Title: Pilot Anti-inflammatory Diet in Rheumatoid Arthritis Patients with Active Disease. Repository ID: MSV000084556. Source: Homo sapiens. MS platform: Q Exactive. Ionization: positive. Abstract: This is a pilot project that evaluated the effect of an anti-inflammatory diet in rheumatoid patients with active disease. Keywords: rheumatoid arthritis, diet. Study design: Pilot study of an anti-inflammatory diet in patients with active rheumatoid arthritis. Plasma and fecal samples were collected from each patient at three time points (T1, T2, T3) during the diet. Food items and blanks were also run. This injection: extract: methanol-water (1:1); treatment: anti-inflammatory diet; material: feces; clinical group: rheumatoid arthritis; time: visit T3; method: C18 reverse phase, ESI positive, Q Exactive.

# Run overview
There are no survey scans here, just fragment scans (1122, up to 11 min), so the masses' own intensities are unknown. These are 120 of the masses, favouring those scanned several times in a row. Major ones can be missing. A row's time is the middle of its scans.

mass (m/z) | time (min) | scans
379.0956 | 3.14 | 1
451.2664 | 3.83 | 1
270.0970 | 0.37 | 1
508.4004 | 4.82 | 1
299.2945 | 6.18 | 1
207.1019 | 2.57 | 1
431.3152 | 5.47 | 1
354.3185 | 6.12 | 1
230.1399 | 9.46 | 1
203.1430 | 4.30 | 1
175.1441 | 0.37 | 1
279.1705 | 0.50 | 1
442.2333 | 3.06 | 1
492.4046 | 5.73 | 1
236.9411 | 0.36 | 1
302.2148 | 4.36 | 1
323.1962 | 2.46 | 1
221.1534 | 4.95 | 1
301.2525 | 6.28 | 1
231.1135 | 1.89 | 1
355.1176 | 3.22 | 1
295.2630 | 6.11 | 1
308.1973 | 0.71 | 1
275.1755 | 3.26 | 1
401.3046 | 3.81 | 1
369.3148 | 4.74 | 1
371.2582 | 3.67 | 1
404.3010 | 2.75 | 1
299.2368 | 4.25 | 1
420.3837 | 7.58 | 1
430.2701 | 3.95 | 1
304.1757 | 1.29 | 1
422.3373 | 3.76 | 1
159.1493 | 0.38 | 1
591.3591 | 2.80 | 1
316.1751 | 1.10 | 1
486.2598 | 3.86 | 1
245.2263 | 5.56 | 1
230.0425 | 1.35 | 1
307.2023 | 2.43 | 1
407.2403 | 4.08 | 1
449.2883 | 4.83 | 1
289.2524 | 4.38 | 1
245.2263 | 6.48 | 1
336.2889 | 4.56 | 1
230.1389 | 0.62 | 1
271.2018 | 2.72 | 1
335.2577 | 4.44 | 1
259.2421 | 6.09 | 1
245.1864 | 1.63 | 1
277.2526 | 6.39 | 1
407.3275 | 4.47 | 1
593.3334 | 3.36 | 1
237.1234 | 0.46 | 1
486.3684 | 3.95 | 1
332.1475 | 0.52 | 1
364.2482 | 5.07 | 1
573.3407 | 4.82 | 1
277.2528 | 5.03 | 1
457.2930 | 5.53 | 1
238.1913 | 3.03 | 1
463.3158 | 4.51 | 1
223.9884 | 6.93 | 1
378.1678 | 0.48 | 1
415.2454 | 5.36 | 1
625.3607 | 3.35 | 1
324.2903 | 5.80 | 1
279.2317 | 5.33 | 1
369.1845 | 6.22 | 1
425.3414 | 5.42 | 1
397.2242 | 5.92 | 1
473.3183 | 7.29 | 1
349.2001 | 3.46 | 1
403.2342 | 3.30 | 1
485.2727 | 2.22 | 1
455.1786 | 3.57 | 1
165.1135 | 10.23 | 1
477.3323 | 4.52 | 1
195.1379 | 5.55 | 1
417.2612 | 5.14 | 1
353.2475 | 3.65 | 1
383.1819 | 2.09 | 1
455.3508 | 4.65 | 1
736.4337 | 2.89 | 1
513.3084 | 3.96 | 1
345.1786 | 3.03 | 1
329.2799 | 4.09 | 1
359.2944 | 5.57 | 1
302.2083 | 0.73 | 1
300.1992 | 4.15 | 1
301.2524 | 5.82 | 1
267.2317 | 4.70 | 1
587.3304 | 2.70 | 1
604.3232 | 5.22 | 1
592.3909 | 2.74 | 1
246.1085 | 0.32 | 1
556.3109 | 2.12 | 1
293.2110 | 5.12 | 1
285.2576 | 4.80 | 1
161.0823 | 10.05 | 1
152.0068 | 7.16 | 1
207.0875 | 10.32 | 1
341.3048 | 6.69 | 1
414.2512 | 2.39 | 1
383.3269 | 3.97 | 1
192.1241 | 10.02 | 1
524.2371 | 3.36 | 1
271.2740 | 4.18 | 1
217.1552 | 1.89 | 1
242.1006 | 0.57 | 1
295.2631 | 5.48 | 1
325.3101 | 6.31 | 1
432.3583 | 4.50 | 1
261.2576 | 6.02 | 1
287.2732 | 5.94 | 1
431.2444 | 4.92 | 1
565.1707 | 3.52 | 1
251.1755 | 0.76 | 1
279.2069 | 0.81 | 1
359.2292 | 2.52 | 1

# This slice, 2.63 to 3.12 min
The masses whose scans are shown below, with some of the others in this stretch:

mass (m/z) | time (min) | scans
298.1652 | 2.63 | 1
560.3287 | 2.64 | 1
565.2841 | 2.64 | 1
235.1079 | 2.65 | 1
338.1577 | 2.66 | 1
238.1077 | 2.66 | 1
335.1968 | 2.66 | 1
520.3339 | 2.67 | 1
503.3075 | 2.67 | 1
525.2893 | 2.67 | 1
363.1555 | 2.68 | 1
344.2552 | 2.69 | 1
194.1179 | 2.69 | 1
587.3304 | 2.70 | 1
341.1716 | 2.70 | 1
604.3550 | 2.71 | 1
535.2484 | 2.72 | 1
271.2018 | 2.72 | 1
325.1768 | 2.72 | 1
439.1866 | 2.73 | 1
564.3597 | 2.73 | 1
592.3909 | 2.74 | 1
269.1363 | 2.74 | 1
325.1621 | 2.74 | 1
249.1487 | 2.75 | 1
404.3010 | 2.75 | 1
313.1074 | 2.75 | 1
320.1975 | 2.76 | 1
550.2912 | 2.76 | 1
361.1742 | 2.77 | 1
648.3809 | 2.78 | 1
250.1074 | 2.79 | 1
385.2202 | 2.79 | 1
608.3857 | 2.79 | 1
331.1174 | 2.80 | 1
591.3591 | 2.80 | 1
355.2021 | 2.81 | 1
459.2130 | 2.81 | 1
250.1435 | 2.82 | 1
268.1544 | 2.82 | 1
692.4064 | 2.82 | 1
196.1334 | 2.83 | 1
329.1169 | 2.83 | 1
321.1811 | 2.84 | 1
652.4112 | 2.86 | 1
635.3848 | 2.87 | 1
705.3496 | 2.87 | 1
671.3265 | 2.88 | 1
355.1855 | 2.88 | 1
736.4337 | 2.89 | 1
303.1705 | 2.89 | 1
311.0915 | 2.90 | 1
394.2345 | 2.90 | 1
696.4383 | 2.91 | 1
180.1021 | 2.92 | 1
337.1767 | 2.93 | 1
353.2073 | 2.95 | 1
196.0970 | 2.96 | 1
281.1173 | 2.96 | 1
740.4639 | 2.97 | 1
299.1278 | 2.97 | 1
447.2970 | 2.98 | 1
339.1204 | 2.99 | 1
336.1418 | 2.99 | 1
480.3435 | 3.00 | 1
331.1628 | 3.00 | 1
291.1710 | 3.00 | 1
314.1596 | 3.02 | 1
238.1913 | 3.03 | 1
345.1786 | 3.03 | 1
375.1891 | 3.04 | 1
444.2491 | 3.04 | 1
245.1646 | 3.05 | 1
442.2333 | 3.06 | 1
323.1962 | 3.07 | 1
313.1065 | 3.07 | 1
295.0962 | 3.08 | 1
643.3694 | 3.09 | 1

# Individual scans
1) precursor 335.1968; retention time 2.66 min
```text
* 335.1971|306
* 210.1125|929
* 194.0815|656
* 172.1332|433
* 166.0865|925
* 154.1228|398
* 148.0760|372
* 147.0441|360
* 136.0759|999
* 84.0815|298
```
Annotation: C18H27N2O4+; most likely C18H26N2O4 as [M+H]+. No structure assigned.
Assigned peaks: 84.0815 C5H10N+ | 136.0759 C8H10NO+ | 147.0441 C9H7O2+ | 148.0760 C9H10NO+ | 154.1228 C9H16NO+ | 166.0865 C9H12NO2+ | 172.1332 C9H18NO2+ | 194.0815 C10H12NO3+ | 210.1125 C11H16NO3+ | 335.1971 C18H27N2O4+ (precursor)

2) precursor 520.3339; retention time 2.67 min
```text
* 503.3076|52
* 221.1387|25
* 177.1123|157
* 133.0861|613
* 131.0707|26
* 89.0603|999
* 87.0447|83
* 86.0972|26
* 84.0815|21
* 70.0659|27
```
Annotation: Putatively undecaethylene glycol (C22H46O12, [M+NH4]+): OCCOCCOCCOCCOCCOCCOCCOCCOCCOCCOCCO.
Assigned peaks: 87.0447 C4H7O2+ | 89.0603 C4H9O2+ (*CCOCCO) | 131.0707 C6H11O3+ | 133.0861 C6H13O3+ (*CCOCCOCCO) | 177.1123 C8H17O4+ (*CCOCCOCCOCCO) | 221.1387 C10H21O5+ (*CCOCCOCCOCCOCCO) | 503.3076 C22H47O12+ (NH3 lost)

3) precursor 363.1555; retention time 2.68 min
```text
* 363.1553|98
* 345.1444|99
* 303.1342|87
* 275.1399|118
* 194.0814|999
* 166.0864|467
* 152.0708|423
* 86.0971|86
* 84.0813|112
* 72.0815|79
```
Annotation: C18H23N2O6+; most likely C18H22N2O6 as [M+H]+. No structure assigned.
Assigned peaks: 72.0815 C4H10N+ | 84.0813 C5H10N+ | 86.0971 C5H12N+ | 152.0708 C8H10NO2+ | 166.0864 C9H12NO2+ | 194.0814 C10H12NO3+ | 275.1399 C15H19N2O3+ (C3H4O3 lost) | 303.1342 C16H19N2O4+ (C2H4O2 lost) | 345.1444 C18H21N2O5+ (H2O lost) | 363.1553 C18H23N2O6+ (precursor)

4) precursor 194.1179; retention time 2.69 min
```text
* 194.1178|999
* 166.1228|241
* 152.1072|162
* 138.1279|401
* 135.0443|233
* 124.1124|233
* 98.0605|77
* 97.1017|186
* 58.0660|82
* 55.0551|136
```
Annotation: The ion is C11H16NO2+.
Assigned peaks: 55.0551 C4H7+ | 58.0660 C3H8N+ | 97.1017 C7H13+ (C4H3NO2 lost) | 98.0605 C5H8NO+ (C6H8O lost) | 124.1124 C8H14N+ (C3H2O2 lost) | 135.0443 C8H7O2+ (C3H9N lost) | 138.1279 C9H16N+ (C2O2 lost) | 152.1072 C9H14NO+ (C2H2O lost) | 166.1228 C10H16NO+ (CO lost) | 194.1178 C11H16NO2+ (precursor)

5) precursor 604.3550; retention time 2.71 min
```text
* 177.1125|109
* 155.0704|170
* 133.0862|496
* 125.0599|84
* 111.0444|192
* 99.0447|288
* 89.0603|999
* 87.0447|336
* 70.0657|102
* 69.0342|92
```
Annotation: C26H54NO14+; most likely C26H50O14 as [M+NH4]+. No structure assigned.
Assigned peaks: 69.0342 C4H5O+ | 87.0447 C4H7O2+ | 89.0603 C4H9O2+ | 99.0447 C5H7O2+ | 111.0444 C6H7O2+ | 125.0599 C7H9O2+ | 133.0862 C6H13O3+ | 155.0704 C8H11O3+ | 177.1125 C8H17O4+

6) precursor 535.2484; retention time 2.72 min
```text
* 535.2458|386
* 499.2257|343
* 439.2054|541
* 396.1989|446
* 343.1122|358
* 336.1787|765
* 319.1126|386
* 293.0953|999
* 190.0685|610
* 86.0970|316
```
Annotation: Low-mass fragments fit 86.0970 C5H12N+. Formula candidates: C27H39N2O7S+, score 0.18.

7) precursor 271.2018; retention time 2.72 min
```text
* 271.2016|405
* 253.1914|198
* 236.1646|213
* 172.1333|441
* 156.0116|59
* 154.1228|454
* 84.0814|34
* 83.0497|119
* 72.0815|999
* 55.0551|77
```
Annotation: C14H27N2O3+; most likely C14H26N2O3 as [M+H]+. No structure assigned. Class: Carboxylic acids and derivatives.
Possible structures for C14H26N2O3 [M+H]+ (probability): 0.30 CC(C)C(N)C(=O)NCC1(CC(=O)O)CCCCC1 | 0.70 none of these
Assigned peaks: 55.0551 C4H7+ | 72.0815 C4H10N+ | 83.0497 C5H7O+ | 154.1228 C9H16NO+ | 172.1333 C9H18NO2+ (C5H9NO lost) | 236.1646 C14H22NO2+ (H2O + NH3 lost) | 253.1914 C14H25N2O2+ (H2O lost) | 271.2016 C14H27N2O3+ (precursor)

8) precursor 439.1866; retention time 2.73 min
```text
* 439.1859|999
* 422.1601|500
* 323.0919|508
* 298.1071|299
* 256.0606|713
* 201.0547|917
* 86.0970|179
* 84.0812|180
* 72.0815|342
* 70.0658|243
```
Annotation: Tentative composition C24H27N2O6+.
Assigned peaks: 70.0658 C4H8N+ | 72.0815 C4H10N+ | 84.0812 C5H10N+ | 86.0970 C5H12N+ | 201.0547 C12H9O3+ | 256.0606 C14H10NO4+ | 298.1071 C17H16NO4+ | 323.0919 C19H15O5+ | 422.1601 C24H24NO6+ (NH3 lost) | 439.1859 C24H27N2O6+ (precursor)

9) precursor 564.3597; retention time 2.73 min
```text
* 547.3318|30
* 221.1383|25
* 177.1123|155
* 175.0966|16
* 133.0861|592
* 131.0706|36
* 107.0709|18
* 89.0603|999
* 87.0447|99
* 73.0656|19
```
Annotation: [M+NH4]+, C24H50O13, C(COCCOCCOCCOCCOCCOCCO)OCCOCCOCCOCCOCCO, dodecaethylene glycol [level 2].
Assigned peaks: 73.0656 C4H9O+ | 87.0447 C4H7O2+ | 89.0603 C4H9O2+ (*CCOCCO) | 131.0706 C6H11O3+ | 133.0861 C6H13O3+ (*CCOCCOCCO) | 175.0966 C8H15O4+ | 177.1123 C8H17O4+ (*CCOCCOCCOCCO) | 221.1383 C10H21O5+ (*CCOCCOCCOCCOCCO) | 547.3318 C24H51O13+ (NH3 lost)

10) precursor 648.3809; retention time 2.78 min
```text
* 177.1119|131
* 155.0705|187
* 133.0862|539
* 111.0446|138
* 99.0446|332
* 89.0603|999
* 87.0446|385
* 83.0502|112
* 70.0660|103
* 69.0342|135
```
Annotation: C28H58NO15+; most likely C28H54O15 as [M+NH4]+. No structure assigned.
Possible structures for C28H54O15 [M+NH4]+ (probability): 0.14 OCCOCCOCCOCCOCCOCCOC1COC2C(OCCOCCOCCOCCOCCO)COC12 (in silico) | 0.86 none of these
Assigned peaks: 69.0342 C4H5O+ | 83.0502 C5H7O+ | 87.0446 C4H7O2+ | 89.0603 C4H9O2+ | 99.0446 C5H7O2+ | 111.0446 C6H7O2+ | 133.0862 C6H13O3+ | 155.0705 C8H11O3+ | 177.1119 C8H17O4+

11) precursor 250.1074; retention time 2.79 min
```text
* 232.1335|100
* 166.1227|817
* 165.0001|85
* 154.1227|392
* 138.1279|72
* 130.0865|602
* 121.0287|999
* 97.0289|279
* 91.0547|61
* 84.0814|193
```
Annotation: C13H16NO4+; most likely C13H15NO4 as [M+H]+. No structure assigned.
Assigned peaks: 84.0814 C5H10N+ | 91.0547 C7H7+ | 97.0289 C5H5O2+ | 121.0287 C7H5O2+ | 130.0865 C6H12NO2+ | 166.1227 C10H16NO+ (C3O3 lost)

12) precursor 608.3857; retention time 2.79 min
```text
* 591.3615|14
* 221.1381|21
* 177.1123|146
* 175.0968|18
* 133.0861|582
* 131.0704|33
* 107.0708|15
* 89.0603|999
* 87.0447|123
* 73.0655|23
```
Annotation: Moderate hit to HO-PEG13-OH, OCCOCCOCCOCCOCCOCCOCCOCCOCCOCCOCCOCCOCCO; C26H54O14 as [M+NH4]+. The formula is firmer than the structure.
Assigned peaks: 73.0655 C4H9O+ | 87.0447 C4H7O2+ | 89.0603 C4H9O2+ | 133.0861 C6H13O3+ | 177.1123 C8H17O4+ | 221.1381 C10H21O5+

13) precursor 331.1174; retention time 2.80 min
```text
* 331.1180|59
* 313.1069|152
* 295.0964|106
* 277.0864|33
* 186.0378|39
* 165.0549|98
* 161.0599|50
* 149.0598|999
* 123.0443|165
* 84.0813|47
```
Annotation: C18H19O6+; most likely C18H18O6 as [M+H]+. No structure assigned.
Possible structures for C18H18O6 [M+H]+ (probability): 0.13 3,4-bis[(3,4-dihydroxyphenyl)methyl]oxolan-2-one, O=C1OCC(Cc2ccc(O)c(O)c2)C1Cc1ccc(O)c(O)c1 | 0.06 O=C1OCC(Cc2cc(O)cc(O)c2)C1Cc1cc(O)cc(O)c1 (in silico) | 0.81 none of these
Assigned peaks: 123.0443 C7H7O2+ | 149.0598 C9H9O2+ | 161.0599 C10H9O2+ | 165.0549 C9H9O3+ | 295.0964 C18H15O4+ (2 H2O lost) | 313.1069 C18H17O5+ (H2O lost) | 331.1180 C18H19O6+ (precursor)

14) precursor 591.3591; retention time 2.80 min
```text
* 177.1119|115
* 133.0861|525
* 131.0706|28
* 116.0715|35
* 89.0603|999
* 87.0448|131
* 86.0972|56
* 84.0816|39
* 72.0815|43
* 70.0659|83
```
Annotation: Comes out with scan 12, and together they fit one molecule, C26H54O14, as [M+NH4]+ there and [M+H]+ here. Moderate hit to HO-PEG13-OH, OCCOCCOCCOCCOCCOCCOCCOCCOCCOCCOCCOCCOCCO; C26H54O14 as [M+H]+. The formula is firmer than the structure.
Assigned peaks: 87.0448 C4H7O2+ | 89.0603 C4H9O2+ | 131.0706 C6H11O3+ | 133.0861 C6H13O3+ | 177.1119 C8H17O4+

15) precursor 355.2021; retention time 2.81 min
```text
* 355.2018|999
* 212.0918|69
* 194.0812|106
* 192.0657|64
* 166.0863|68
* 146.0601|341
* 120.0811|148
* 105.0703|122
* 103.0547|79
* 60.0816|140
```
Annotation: The ion is C21H27N2O3+. Class: Carboxylic acids and derivatives.
Assigned peaks: 60.0816 C3H10N+ | 103.0547 C8H7+ | 105.0703 C8H9+ | 120.0811 C8H10N+ | 146.0601 C9H8NO+ | 166.0863 C9H12NO2+ | 192.0657 C10H10NO3+ | 194.0812 C10H12NO3+ | 355.2018 C21H27N2O3+ (precursor)

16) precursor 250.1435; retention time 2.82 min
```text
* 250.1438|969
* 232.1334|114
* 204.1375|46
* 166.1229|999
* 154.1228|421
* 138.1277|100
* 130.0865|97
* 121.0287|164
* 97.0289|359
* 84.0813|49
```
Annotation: The ion is C14H20NO3+.
Assigned peaks: 84.0813 C5H10N+ | 97.0289 C5H5O2+ | 121.0287 C7H5O2+ | 130.0865 C6H12NO2+ | 138.1277 C9H16N+ | 154.1228 C9H16NO+ (C5H4O2 lost) | 166.1229 C10H16NO+ (C4H4O2 lost) | 232.1334 C14H18NO2+ (H2O lost) | 250.1438 C14H20NO3+ (precursor)

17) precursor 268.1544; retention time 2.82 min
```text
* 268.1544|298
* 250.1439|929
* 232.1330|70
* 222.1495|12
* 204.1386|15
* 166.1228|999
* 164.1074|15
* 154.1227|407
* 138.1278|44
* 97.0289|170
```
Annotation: C14H22NO4+; most likely C14H21NO4 as [M+H]+. No structure assigned.
Assigned peaks: 97.0289 C5H5O2+ | 138.1278 C9H16N+ | 154.1227 C9H16NO+ | 166.1228 C10H16NO+ | 232.1330 C14H18NO2+ (2 H2O lost) | 250.1439 C14H20NO3+ (H2O lost) | 268.1544 C14H22NO4+ (precursor)

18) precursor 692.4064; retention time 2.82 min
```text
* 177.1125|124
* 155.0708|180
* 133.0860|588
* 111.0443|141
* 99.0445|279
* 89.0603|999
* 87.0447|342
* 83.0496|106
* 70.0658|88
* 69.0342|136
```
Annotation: C30H62NO16+; most likely C30H58O16 as [M+NH4]+. No structure assigned.
Assigned peaks: 69.0342 C4H5O+ | 83.0496 C5H7O+ | 87.0447 C4H7O2+ | 89.0603 C4H9O2+ | 99.0445 C5H7O2+ | 111.0443 C6H7O2+ | 133.0860 C6H13O3+ | 155.0708 C8H11O3+ | 177.1125 C8H17O4+

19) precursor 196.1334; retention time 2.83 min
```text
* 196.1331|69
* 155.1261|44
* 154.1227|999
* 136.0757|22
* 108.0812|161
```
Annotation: Tentative composition C11H18NO2+.
Assigned peaks: 108.0812 C7H10N+ (C4H8O2 lost) | 154.1227 C9H16NO+ (C2H2O lost) | 196.1331 C11H18NO2+ (precursor)

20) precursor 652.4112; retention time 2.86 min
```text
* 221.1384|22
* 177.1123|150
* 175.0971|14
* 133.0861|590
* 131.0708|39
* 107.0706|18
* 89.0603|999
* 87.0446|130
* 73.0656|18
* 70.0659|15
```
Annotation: [M+NH4]+ of C28H58O15. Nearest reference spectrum HO-PEG14-OH, OCCOCCOCCOCCOCCOCCOCCOCCOCCOCCOCCOCCOCCOCCO; the fit is partial, so an isomer is as likely.
Assigned peaks: 73.0656 C4H9O+ | 87.0446 C4H7O2+ | 89.0603 C4H9O2+ | 131.0708 C6H11O3+ | 133.0861 C6H13O3+ | 175.0971 C8H15O4+ | 177.1123 C8H17O4+ | 221.1384 C10H21O5+

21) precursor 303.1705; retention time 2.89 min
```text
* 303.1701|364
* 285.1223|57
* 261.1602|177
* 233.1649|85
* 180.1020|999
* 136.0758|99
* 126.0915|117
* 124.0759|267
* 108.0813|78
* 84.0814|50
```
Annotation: The ion is C17H23N2O3+. Possibly formed in the source.
Assigned peaks: 84.0814 C5H10N+ | 108.0813 C7H10N+ | 124.0759 C7H10NO+ | 126.0915 C7H12NO+ | 136.0758 C8H10NO+ | 180.1020 C10H14NO2+ | 233.1649 C14H21N2O+ (C3H2O2 lost) | 261.1602 C15H21N2O2+ (C2H2O lost) | 303.1701 C17H23N2O3+ (precursor)

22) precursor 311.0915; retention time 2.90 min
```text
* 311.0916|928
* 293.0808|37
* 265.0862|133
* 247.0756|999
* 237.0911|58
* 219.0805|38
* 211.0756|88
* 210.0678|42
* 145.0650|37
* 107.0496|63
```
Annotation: C18H15O5+; most likely C18H14O5 as [M+H]+. No structure assigned.
Assigned peaks: 107.0496 C7H7O+ | 211.0756 C14H11O2+ | 237.0911 C16H13O2+ (C2H2O3 lost) | 247.0756 C17H11O2+ (CH2O2 + H2O lost) | 265.0862 C17H13O3+ (CH2O2 lost) | 311.0916 C18H15O5+ (precursor)

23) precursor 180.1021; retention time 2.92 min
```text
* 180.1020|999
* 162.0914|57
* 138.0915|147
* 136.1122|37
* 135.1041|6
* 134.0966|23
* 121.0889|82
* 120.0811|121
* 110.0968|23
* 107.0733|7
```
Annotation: The ion is C10H14NO2+.
Assigned peaks: 110.0968 C7H12N+ (C3H2O2 lost) | 120.0811 C8H10N+ (C2H4O2 lost) | 121.0889 C8H11N+• | 134.0966 C9H12N+ (CH2O2 lost) | 136.1122 C9H14N+ (CO2 lost) | 138.0915 C8H12NO+ (C2H2O lost) | 162.0914 C10H12NO+ (H2O lost) | 180.1020 C10H14NO2+ (precursor)

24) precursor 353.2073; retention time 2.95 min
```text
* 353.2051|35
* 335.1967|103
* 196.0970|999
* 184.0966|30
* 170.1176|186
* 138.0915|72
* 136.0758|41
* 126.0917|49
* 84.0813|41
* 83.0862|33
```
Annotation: C18H29N2O5+; most likely C18H28N2O5 as [M+H]+. No structure assigned.
Assigned peaks: 84.0813 C5H10N+ | 126.0917 C7H12NO+ | 136.0758 C8H10NO+ | 138.0915 C8H12NO+ | 170.1176 C9H16NO2+ | 196.0970 C10H14NO3+ | 335.1967 C18H27N2O4+ (H2O lost) | 353.2051 C18H29N2O5+ (precursor)

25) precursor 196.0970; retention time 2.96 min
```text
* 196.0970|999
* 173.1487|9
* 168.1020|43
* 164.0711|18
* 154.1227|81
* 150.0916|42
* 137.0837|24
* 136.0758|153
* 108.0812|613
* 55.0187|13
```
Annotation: The ion is C10H14NO3+.
Assigned peaks: 108.0812 C7H10N+ (C3H4O3 lost) | 136.0758 C8H10NO+ (C2H4O2 lost) | 150.0916 C9H12NO+ (CH2O2 lost) | 168.1020 C9H14NO2+ (CO lost) | 196.0970 C10H14NO3+ (precursor)

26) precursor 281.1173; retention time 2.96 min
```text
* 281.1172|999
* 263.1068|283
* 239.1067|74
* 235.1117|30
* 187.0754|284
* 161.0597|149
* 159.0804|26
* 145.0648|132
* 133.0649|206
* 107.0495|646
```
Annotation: The ion is C18H17O3+.
Assigned peaks: 107.0495 C7H7O+ | 133.0649 C9H9O+ | 145.0648 C10H9O+ | 159.0804 C11H11O+ | 161.0597 C10H9O2+ | 187.0754 C12H11O2+ (C6H6O lost) | 235.1117 C17H15O+ (CH2O2 lost) | 239.1067 C16H15O2+ (C2H2O lost) | 263.1068 C18H15O2+ (H2O lost) | 281.1172 C18H17O3+ (precursor)

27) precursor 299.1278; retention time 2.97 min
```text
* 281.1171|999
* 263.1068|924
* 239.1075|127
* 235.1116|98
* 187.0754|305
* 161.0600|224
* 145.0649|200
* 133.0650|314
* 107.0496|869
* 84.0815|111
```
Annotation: Putatively Enterolactone (C18H18O4, [M+H]+): O=C1OCC(Cc2cccc(O)c2)C1Cc1cccc(O)c1.
Assigned peaks: 107.0496 C7H7O+ (*Cc1cccc(O)c1) | 133.0650 C9H9O+ | 145.0649 C10H9O+ | 161.0600 C10H9O2+ | 187.0754 C12H11O2+ | 235.1116 C17H15O+ (CH2O2 + H2O lost) | 239.1075 C16H15O2+ (C2H4O2 lost) | 263.1068 C18H15O2+ (2 H2O lost) | 281.1171 C18H17O3+ (H2O lost)

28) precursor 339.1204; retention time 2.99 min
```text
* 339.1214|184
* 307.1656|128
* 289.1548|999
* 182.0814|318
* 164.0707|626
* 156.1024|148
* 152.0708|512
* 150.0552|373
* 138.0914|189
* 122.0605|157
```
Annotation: Tentative composition C18H20NaO5+. This ion alone may not settle the call. Some main peaks are unassigned, so the spectrum may be mixed.

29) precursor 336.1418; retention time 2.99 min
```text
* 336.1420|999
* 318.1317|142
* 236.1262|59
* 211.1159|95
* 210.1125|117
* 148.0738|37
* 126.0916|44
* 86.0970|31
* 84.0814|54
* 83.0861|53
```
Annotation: Tentative composition C15H23NNaO6+. This ion alone may not settle the call.
Assigned peaks: 83.0861 C6H11+ | 84.0814 C5H10N+ | 86.0970 C5H12N+ | 126.0916 C7H12NO+ | 148.0738 C7H11NNaO+ | 210.1125 C11H16NO3+ | 236.1262 C11H19NNaO3+ | 318.1317 C15H21NNaO5+ (H2O lost) | 336.1420 C15H23NNaO6+ (precursor)

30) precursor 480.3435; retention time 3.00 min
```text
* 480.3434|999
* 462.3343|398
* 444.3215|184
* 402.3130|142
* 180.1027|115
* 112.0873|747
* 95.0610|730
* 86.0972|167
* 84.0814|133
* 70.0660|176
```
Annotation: C26H46N3O5+; most likely C26H45N3O5 as [M+H]+. No structure assigned.
Assigned peaks: 70.0660 C4H8N+ | 84.0814 C5H10N+ | 86.0972 C5H12N+ | 95.0610 C5H7N2+ | 112.0873 C5H10N3+ | 180.1027 C10H14NO2+ | 402.3130 C24H40N3O2+ (C2H6O3 lost) | 444.3215 C26H42N3O3+ (2 H2O lost) | 462.3343 C26H44N3O4+ (H2O lost) | 480.3434 C26H46N3O5+ (precursor)

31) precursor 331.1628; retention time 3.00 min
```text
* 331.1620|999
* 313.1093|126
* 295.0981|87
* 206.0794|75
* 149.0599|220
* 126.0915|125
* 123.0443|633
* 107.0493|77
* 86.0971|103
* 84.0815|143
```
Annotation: Tentative composition C16H24N2NaO4+.
Assigned peaks: 84.0815 C5H10N+ | 86.0971 C5H12N+ | 107.0493 C7H7O+ | 123.0443 C7H7O2+ | 126.0915 C7H12NO+ | 149.0599 C9H9O2+ | 206.0794 C9H13NNaO3+ | 331.1620 C16H24N2NaO4+ (precursor)

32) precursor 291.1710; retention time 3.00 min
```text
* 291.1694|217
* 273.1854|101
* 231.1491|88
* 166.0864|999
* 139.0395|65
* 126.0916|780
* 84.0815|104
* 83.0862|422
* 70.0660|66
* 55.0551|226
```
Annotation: Tentative composition C16H23N2O3+.
Assigned peaks: 55.0551 C4H7+ | 70.0660 C4H8N+ | 83.0862 C6H11+ | 84.0815 C5H10N+ | 126.0916 C7H12NO+ | 139.0395 C7H7O3+ | 166.0864 C9H12NO2+ | 231.1491 C14H19N2O+ (C2H4O2 lost) | 291.1694 C16H23N2O3+ (precursor)

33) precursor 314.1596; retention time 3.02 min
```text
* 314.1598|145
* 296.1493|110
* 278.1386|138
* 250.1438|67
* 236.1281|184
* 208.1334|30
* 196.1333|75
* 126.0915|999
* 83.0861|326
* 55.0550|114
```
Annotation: The ion is C15H24NO6+. Class: Carboxylic acids and derivatives.
Assigned peaks: 55.0550 C4H7+ | 83.0861 C6H11+ | 126.0915 C7H12NO+ | 196.1333 C11H18NO2+ | 236.1281 C13H18NO3+ (C2H6O3 lost) | 250.1438 C14H20NO3+ (CH2O2 + H2O lost) | 278.1386 C15H20NO4+ (2 H2O lost) | 296.1493 C15H22NO5+ (H2O lost) | 314.1598 C15H24NO6+ (precursor)

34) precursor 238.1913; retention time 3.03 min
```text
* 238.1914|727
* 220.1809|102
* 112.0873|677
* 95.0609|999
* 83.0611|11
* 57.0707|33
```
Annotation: C13H24N3O+; most likely C13H23N3O as [M+H]+. No structure assigned. Class: Fatty Acyls.
Assigned peaks: 95.0609 C5H7N2+ | 112.0873 C5H10N3+ | 220.1809 C13H22N3+ (H2O lost) | 238.1914 C13H24N3O+ (precursor)

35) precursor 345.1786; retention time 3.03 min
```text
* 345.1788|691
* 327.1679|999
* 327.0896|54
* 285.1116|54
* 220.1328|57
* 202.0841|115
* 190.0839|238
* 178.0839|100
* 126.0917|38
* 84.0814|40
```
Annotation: Tentative composition C17H26N2NaO4+. This ion alone may not settle the call.
Assigned peaks: 178.0839 C8H13NNaO2+ | 190.0839 C9H13NNaO2+ | 202.0841 C10H13NNaO2+ | 220.1328 C13H18NO2+ | 285.1116 C15H18NaO4+ (C2H8N2 lost) | 327.1679 C17H24N2NaO3+ (H2O lost) | 345.1788 C17H26N2NaO4+ (precursor)

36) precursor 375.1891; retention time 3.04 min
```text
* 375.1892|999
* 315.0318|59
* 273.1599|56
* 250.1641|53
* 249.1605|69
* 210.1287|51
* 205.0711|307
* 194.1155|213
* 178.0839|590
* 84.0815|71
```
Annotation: Tentative composition C18H28N2NaO5+.
Assigned peaks: 84.0815 C5H10N+ | 178.0839 C8H13NNaO2+ | 194.1155 C9H17NNaO2+ | 205.0711 C9H12NNaO3+• | 210.1287 C15H16N+ | 249.1605 C14H21N2O2+ | 273.1599 C16H21N2O2+ | 375.1892 C18H28N2NaO5+ (precursor)

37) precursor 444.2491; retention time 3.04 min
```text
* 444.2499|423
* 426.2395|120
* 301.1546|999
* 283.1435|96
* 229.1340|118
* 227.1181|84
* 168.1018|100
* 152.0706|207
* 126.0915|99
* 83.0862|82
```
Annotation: C24H34N3O5+; most likely C24H33N3O5 as [M+H]+. No structure assigned. Class: Tetrapyrroles and derivatives.
Assigned peaks: 83.0862 C6H11+ | 126.0915 C7H12NO+ | 152.0706 C8H10NO2+ | 168.1018 C9H14NO2+ | 227.1181 C14H15N2O+ | 229.1340 C14H17N2O+ | 283.1435 C17H19N2O2+ | 301.1546 C17H21N2O3+ | 426.2395 C24H32N3O4+ (H2O lost) | 444.2499 C24H34N3O5+ (precursor)

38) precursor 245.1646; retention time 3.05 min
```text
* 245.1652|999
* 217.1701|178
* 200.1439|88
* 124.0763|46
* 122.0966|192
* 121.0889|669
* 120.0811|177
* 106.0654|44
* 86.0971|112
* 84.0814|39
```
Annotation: Tentative composition C15H21N2O+.
Assigned peaks: 84.0814 C5H10N+ | 86.0971 C5H12N+ | 106.0654 C7H8N+ | 120.0811 C8H10N+ | 121.0889 C8H11N+• | 122.0966 C8H12N+ | 124.0763 C7H10NO+ | 200.1439 C14H18N+ (CH3NO lost) | 217.1701 C14H21N2+ (CO lost) | 245.1652 C15H21N2O+ (precursor)

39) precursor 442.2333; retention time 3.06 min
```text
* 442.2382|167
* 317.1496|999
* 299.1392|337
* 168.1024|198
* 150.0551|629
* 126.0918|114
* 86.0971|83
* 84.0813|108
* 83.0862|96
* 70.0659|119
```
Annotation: The ion is C24H32N3O5+.
Assigned peaks: 70.0659 C4H8N+ | 83.0862 C6H11+ | 84.0813 C5H10N+ | 86.0971 C5H12N+ | 126.0918 C7H12NO+ | 150.0551 C8H8NO2+ | 168.1024 C9H14NO2+ | 299.1392 C17H19N2O3+ | 317.1496 C17H21N2O4+ | 442.2382 C24H32N3O5+ (precursor)

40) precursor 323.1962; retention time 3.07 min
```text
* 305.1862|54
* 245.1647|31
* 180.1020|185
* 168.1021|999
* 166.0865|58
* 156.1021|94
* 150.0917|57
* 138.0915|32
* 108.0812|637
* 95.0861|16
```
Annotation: Tentative composition C17H27N2O4+.
Assigned peaks: 108.0812 C7H10N+ | 150.0917 C9H12NO+ | 156.1021 C8H14NO2+ | 166.0865 C9H12NO2+ | 168.1021 C9H14NO2+ | 180.1020 C10H14NO2+ | 305.1862 C17H25N2O3+ (H2O lost)

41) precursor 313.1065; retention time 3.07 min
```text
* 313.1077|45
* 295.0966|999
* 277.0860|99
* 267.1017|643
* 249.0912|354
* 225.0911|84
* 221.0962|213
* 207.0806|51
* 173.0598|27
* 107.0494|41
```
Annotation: C18H17O5+; most likely C18H16O5 as [M+H]+. No structure assigned.
Assigned peaks: 107.0494 C7H7O+ | 207.0806 C15H11O+ | 221.0962 C16H13O+ (C2H4O4 lost) | 225.0911 C15H13O2+ (C3H4O3 lost) | 249.0912 C17H13O2+ (CH2O2 + H2O lost) | 267.1017 C17H15O3+ (CH2O2 lost) | 277.0860 C18H13O3+ (2 H2O lost) | 295.0966 C18H15O4+ (H2O lost) | 313.1077 C18H17O5+ (precursor)

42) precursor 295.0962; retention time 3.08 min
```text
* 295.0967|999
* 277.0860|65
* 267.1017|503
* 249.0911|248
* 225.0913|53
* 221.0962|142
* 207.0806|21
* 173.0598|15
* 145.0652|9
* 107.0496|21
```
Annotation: Appears at about the same time as scan 41, and the two masses fit one molecule, C18H16O5, as [M+H]+ there and [M+H-H2O]+ here. So this ion is probably C18H15O4+.
Assigned peaks: 107.0496 C7H7O+ | 207.0806 C15H11O+ (C3H4O3 lost) | 221.0962 C16H13O+ (C2H2O3 lost) | 225.0913 C15H13O2+ (C3H2O2 lost) | 249.0911 C17H13O2+ (CH2O2 lost) | 267.1017 C17H15O3+ (CO lost) | 277.0860 C18H13O3+ (H2O lost) | 295.0967 C18H15O4+ (precursor)

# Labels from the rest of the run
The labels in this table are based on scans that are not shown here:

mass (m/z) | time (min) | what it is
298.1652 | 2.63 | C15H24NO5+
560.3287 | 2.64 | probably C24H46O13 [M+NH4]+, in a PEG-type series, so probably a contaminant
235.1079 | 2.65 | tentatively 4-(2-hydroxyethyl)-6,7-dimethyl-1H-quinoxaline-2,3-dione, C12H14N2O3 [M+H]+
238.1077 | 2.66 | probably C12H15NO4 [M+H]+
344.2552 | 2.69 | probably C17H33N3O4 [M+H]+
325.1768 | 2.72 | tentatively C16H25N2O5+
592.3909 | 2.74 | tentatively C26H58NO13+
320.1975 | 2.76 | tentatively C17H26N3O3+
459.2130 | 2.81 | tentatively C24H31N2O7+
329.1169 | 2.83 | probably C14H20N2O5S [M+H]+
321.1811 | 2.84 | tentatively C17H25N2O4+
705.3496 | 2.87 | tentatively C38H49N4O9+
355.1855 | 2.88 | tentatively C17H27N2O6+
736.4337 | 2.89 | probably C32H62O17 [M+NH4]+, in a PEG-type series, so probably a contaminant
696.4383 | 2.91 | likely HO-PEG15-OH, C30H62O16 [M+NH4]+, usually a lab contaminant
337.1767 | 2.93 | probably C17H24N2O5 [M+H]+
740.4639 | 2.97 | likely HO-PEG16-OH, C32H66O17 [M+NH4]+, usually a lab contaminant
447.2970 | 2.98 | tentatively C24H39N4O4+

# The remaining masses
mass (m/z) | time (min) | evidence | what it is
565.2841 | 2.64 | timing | probably [M+Na]+ of the molecule that gives 560.3287 (C24H46O13), in a PEG-type series, so probably a contaminant
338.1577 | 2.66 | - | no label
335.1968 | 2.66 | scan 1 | probably C18H26N2O4 [M+H]+
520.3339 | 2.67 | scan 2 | putatively undecaethylene glycol, C22H46O12 [M+NH4]+, usually a lab contaminant
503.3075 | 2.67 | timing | probably [M+H]+ of the molecule that gives 520.3339 (putatively undecaethylene glycol), usually a lab contaminant
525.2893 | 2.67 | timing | probably [M+Na]+ of the molecule that gives 520.3339 (putatively undecaethylene glycol), usually a lab contaminant
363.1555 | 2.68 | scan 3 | probably C18H22N2O6 [M+H]+
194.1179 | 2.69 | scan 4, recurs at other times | C11H16NO2+ (perhaps background, or a peak's tail)
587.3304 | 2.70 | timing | probably [M+H]+ of the molecule that gives 604.3550 (C26H50O14), in a PEG-type series, so probably a contaminant
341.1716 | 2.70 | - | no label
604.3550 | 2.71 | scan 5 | probably C26H50O14 [M+NH4]+, in a PEG-type series, so probably a contaminant
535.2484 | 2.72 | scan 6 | no label
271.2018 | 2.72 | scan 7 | probably C14H26N2O3 [M+H]+
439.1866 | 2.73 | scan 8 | tentatively C24H27N2O6+
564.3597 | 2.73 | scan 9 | putatively dodecaethylene glycol, C24H50O13 [M+NH4]+, usually a lab contaminant
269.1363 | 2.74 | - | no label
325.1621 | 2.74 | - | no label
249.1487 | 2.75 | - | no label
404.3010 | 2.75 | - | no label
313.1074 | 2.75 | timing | probably [M+H-H2O]+ of the molecule that gives 331.1174 (C18H18O6)
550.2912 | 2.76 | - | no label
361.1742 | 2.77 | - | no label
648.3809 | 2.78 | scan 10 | probably C28H54O15 [M+NH4]+, in a PEG-type series, so probably a contaminant
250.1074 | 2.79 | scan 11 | probably C13H15NO4 [M+H]+
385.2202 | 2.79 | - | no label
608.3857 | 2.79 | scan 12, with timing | probably [M+NH4]+ of the molecule that gives 591.3591 (tentatively HO-PEG13-OH or an isomer), usually a lab contaminant
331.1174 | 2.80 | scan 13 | probably C18H18O6 [M+H]+
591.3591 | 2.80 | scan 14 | tentatively HO-PEG13-OH or an isomer, C26H54O14 [M+H]+, usually a lab contaminant
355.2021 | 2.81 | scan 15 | C21H27N2O3+
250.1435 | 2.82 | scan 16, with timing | probably [M+H-H2O]+ of the molecule that gives 268.1544 (C14H21NO4)
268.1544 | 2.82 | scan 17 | probably C14H21NO4 [M+H]+
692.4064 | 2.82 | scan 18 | probably C30H58O16 [M+NH4]+, in a PEG-type series, so probably a contaminant
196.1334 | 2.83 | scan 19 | tentatively C11H18NO2+
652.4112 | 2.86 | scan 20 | tentatively HO-PEG14-OH or an isomer, C28H58O15 [M+NH4]+, usually a lab contaminant
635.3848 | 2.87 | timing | probably [M+H]+ of the molecule that gives 652.4112 (tentatively HO-PEG14-OH or an isomer), usually a lab contaminant
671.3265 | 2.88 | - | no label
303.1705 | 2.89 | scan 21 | probably C17H23N2O3+
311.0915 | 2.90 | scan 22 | probably C18H14O5 [M+H]+
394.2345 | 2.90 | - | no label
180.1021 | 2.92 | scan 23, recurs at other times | C10H14NO2+ (perhaps background, or a peak's tail)
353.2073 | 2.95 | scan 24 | probably C18H28N2O5 [M+H]+
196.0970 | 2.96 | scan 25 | C10H14NO3+
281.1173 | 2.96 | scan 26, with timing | probably [M+H-H2O]+ of the molecule that gives 299.1278 (putatively Enterolactone)
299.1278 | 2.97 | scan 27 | putatively Enterolactone, C18H18O4 [M+H]+
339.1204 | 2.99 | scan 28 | tentatively C18H20NaO5+ (the spectrum may be mixed)
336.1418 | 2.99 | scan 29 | tentatively C15H23NNaO6+
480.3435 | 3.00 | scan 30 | probably C26H45N3O5 [M+H]+
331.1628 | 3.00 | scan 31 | tentatively C16H24N2NaO4+
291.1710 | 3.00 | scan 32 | tentatively C16H23N2O3+
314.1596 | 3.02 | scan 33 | C15H24NO6+
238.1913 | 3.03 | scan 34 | probably C13H23N3O [M+H]+
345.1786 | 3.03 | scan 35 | tentatively C17H26N2NaO4+
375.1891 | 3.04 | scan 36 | tentatively C18H28N2NaO5+
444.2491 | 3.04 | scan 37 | probably C24H33N3O5 [M+H]+
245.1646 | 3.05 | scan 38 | tentatively C15H21N2O+
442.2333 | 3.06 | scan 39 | C24H32N3O5+
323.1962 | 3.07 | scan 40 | tentatively C17H27N2O4+
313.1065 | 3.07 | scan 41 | probably C18H16O5 [M+H]+
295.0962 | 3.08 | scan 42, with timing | probably [M+H-H2O]+ of the molecule that gives 313.1065 (C18H16O5)
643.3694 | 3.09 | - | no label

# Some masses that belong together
- At 2.64 min, 2 masses probably come from one molecule, C24H46O13, in a PEG-type series, so probably a contaminant: 560.3287 [M+NH4]+ and 565.2841 [M+Na]+.
- At 2.67 min, 3 masses probably come from one molecule, putatively undecaethylene glycol (C22H46O12), usually a lab contaminant: 520.3339 [M+NH4]+, 503.3075 [M+H]+ and 525.2893 [M+Na]+.
- At 2.71 min, 2 masses probably come from one molecule, C26H50O14, in a PEG-type series, so probably a contaminant: 604.3550 [M+NH4]+ and 587.3304 [M+H]+.
- At 2.80 min, 2 masses probably come from one molecule, C18H18O6: 331.1174 [M+H]+ and 313.1074 [M+H-H2O]+.
- At 2.80 min, 2 masses probably come from one molecule, tentatively HO-PEG13-OH or an isomer (C26H54O14), usually a lab contaminant: 591.3591 [M+H]+ and 608.3857 [M+NH4]+.
- At 2.82 min, 2 masses probably come from one molecule, C14H21NO4: 268.1544 [M+H]+ and 250.1435 [M+H-H2O]+.
- At 2.86 min, 2 masses probably come from one molecule, tentatively HO-PEG14-OH or an isomer (C28H58O15), usually a lab contaminant: 652.4112 [M+NH4]+ and 635.3848 [M+H]+.
- At 2.97 min, 2 masses probably come from one molecule, putatively Enterolactone (C18H18O4): 299.1278 [M+H]+ and 281.1173 [M+H-H2O]+.
- At 3.07 min, 2 masses probably come from one molecule, C18H16O5: 313.1065 [M+H]+ and 295.0962 [M+H-H2O]+.